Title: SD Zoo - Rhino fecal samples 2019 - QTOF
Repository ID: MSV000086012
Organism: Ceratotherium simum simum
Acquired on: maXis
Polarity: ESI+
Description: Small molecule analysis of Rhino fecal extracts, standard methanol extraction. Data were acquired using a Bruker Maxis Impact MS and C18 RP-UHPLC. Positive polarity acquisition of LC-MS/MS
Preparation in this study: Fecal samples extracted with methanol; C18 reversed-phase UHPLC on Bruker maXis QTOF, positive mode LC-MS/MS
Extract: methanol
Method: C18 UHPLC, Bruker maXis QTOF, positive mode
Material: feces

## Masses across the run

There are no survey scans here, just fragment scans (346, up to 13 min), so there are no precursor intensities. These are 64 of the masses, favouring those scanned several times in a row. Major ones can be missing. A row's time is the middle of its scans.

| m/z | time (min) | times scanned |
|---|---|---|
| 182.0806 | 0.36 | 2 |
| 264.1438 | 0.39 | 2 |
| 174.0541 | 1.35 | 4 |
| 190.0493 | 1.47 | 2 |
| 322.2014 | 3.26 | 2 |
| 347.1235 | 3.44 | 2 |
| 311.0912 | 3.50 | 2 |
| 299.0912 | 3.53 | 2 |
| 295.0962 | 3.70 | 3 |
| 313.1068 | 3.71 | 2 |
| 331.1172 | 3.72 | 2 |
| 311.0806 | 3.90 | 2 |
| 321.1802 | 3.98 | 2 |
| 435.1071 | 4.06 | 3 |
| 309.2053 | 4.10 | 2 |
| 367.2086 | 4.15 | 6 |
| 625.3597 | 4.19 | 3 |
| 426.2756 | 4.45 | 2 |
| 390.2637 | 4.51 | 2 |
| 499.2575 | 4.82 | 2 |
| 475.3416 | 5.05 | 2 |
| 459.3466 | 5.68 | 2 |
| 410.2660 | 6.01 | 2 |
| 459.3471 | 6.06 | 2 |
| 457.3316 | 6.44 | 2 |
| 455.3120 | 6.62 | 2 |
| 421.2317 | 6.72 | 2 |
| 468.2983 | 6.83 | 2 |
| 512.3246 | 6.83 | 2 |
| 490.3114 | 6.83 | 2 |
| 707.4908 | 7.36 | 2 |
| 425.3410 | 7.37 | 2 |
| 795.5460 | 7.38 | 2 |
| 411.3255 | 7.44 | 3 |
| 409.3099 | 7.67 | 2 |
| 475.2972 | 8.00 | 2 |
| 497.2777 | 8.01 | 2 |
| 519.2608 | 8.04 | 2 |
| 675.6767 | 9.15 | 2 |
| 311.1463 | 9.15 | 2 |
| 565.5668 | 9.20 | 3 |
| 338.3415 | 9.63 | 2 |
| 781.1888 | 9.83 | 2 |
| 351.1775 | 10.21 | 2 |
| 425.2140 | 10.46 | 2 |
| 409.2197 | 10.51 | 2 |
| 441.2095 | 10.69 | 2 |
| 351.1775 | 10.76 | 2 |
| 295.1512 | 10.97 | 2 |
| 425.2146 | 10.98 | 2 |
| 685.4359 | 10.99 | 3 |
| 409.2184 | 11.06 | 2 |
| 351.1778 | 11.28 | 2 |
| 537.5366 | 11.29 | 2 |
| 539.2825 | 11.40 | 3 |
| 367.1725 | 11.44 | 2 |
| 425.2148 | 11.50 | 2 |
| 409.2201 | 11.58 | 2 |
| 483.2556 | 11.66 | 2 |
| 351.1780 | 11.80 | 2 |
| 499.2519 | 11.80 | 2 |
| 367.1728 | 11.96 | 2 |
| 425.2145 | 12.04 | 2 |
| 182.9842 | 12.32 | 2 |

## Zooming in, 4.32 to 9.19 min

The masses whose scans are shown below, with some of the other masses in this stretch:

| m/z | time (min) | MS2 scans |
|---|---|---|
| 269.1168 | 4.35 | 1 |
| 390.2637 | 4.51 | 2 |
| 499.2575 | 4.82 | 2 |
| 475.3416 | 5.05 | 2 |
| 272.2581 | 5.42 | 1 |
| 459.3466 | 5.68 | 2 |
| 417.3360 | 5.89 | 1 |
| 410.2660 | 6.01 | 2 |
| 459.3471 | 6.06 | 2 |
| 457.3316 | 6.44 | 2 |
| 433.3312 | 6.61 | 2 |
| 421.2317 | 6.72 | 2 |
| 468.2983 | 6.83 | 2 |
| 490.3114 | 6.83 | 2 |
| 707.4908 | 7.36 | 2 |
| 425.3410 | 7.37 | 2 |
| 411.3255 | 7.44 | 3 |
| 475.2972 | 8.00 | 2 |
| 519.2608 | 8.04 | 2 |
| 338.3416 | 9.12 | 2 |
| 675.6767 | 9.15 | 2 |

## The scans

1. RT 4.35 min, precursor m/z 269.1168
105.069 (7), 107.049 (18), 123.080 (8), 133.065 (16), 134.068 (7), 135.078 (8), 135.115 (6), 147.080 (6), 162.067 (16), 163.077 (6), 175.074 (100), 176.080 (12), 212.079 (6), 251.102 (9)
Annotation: Ion formula C17H17O3+; adduct and structure open. Confidence 1.00.
Fragment ions:
- 175.074 C11H11O2+
- 162.067 C10H10O2+•
- 147.080 C10H11O+
- 133.065 C9H9O+
- 123.080 C8H11O+
- 107.049 C7H7O+
- 105.069 C8H9+

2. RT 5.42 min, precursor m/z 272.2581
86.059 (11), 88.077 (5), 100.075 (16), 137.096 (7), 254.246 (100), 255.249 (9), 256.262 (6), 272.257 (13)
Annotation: Ion C16H34NO2+, likely [M+H]+ of C16H33NO2; structure open. Confidence 0.80.
Chance of each structure for C16H33NO2 [M+H]+:
- 0.11 CCCCCCCCCCCCN1CCOC(O)C1 (in silico)
- 0.89 something else
Fragment ions:
- 272.257 C16H34NO2+ (precursor)
- 254.246 C16H32NO+
- 137.096 C9H13O+
- 100.075 C5H10NO+
- 86.059 C4H8NO+

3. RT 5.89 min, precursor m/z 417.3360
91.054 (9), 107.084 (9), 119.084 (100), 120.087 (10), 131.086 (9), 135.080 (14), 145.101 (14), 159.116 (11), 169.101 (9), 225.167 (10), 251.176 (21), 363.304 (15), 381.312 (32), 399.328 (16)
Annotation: Ion formula C27H45O3+; adduct and structure open. Confidence 0.98.
Chance of each structure for C27H44O3 [M+H]+:
- 0.10 3beta,4beta-dihydroxycholest-5-en-26-al, CC(C=O)CCCC(C)C1CCC2C3CC=C4C(O)C(O)CCC4(C)C3CCC12C
- 0.07 Viperidone, CC(C)CCCC(C)C1CCC2C3=CC(=O)C4CC(O)CCC4(C)C3(O)CCC21C
- 0.04 2,22,25-trideoxyecdysone, CC(C)CCCC(C)C1CCC2(O)C3=CC(=O)C4CC(O)CCC4(C)C3CCC12C
- 0.79 something else
Fragment ions:
- 381.312 C27H41O+
- 363.304 C27H39+
- 169.101 C13H13+
- 159.116 C12H15+
- 145.101 C11H13+
- 135.080 C9H11O+
- 119.084 C9H11+
- 91.054 C7H7+

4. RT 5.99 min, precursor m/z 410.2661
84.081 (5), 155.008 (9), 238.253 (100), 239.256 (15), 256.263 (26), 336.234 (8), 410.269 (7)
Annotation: Lipid LPE O-14:1 (C19H40NO6P, [M+H]+); chains and positions are not fixed. Confidence 0.92.
Fragment ions:
- 256.263 C16H34NO+
- 238.253 C16H32N+
- 155.008 C3H8O5P+
- 84.081 C5H10N+

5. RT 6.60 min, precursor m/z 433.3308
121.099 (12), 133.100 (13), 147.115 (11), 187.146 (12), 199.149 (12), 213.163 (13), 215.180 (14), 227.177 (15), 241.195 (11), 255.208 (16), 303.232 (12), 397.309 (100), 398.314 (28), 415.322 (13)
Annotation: Ion formula C27H45O4+; adduct and structure open. Confidence 1.00. Class: Steroids and steroid derivatives.
Fragment ions:
- 397.309 C27H41O2+
- 255.208 C19H27+
- 227.177 C17H23+
- 213.163 C16H21+
- 187.146 C14H19+
- 133.100 C10H13+

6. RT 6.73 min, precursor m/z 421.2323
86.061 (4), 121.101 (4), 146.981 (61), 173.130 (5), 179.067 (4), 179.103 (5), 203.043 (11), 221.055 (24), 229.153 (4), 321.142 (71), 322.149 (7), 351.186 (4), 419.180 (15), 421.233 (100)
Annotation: Ion C18H39NaO7P+, likely [M+Na]+ of C18H39O7P; structure open. Confidence 0.96.
Chance of each structure for C18H39O7P [M+Na]+:
- 0.17 Tri(butoxyethyl)phosphate, CCCCOCCOP(=O)(OCCOCCCC)OCCOCCCC
- 0.83 something else
Fragment ions:
- 421.233 C18H39NaO7P+ (precursor)
- 351.186 C14H33NaO6P+
- 321.142 C12H27NaO6P+
- 203.043 C6H13NaO4P+
- 173.130 C13H17+
- 146.981 C2H5NaO4P+
- 121.101 C9H13+

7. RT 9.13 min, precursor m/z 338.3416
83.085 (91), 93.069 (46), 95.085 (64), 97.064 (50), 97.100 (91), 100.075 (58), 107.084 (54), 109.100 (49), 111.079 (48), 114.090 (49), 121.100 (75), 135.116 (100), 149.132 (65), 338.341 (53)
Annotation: Ion formula C22H44NO+; adduct and structure open. Confidence 1.00. Class: Fatty Acyls.
Fragment ions:
- 338.341 C22H44NO+ (precursor)
- 149.132 C11H17+
- 135.116 C10H15+
- 121.100 C9H13+
- 114.090 C6H12NO+
- 111.079 C7H11O+
- 109.100 C8H13+
- 107.084 C8H11+
- 100.075 C5H10NO+
- 97.100 C7H13+
- 97.064 C6H9O+
- 95.085 C7H11+
- 93.069 C7H9+
- 83.085 C6H11+

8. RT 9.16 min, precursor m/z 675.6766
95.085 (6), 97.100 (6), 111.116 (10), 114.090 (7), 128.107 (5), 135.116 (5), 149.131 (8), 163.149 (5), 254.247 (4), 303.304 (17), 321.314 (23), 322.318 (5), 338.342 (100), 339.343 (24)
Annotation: Ion formula C44H87N2O2+; adduct and structure open. Confidence 0.99. Class: Fatty Acyls.
Fragment ions:
- 338.342 C22H44NO+
- 321.314 C22H41O+
- 303.304 C22H39+
- 254.247 C16H32NO+
- 149.131 C11H17+
- 135.116 C10H15+
- 128.107 C7H14NO+
- 114.090 C6H12NO+
- 111.116 C8H15+
- 97.100 C7H13+
- 95.085 C7H11+

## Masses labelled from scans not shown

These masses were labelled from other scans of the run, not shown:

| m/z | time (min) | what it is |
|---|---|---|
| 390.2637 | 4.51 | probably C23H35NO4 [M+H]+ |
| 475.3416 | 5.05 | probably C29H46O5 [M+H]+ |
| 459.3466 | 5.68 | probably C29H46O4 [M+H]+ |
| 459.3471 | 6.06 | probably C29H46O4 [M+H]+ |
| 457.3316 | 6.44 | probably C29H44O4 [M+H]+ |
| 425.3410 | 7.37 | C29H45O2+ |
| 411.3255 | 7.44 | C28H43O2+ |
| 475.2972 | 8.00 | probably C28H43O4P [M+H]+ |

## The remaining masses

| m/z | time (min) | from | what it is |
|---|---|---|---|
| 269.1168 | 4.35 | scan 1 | C17H17O3+ |
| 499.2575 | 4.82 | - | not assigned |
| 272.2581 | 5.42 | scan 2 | probably C16H33NO2 [M+H]+ |
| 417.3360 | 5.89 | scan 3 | C27H45O3+ |
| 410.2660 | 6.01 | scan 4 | LPE O-14:1, C19H40NO6P [M+H]+ |
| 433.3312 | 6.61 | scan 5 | C27H45O4+ |
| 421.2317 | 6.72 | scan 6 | probably C18H39O7P [M+Na]+ |
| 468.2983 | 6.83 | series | likely an ethoxylated polymer, in a series 44.026 Da apart in neutral mass |
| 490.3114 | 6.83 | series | likely an ethoxylated polymer, in a series 44.026 Da apart in neutral mass |
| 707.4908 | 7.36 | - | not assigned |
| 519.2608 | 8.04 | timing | probably [M+2Na-H]+ of the molecule that gives 475.2972 (C28H43O4P) |
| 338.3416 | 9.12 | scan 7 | C22H44NO+ |
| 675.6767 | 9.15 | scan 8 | C44H87N2O2+ |

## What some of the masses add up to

- At 8.00 min, 2 masses probably come from one molecule, C28H43O4P: 475.2972 [M+H]+ and 519.2608 [M+2Na-H]+.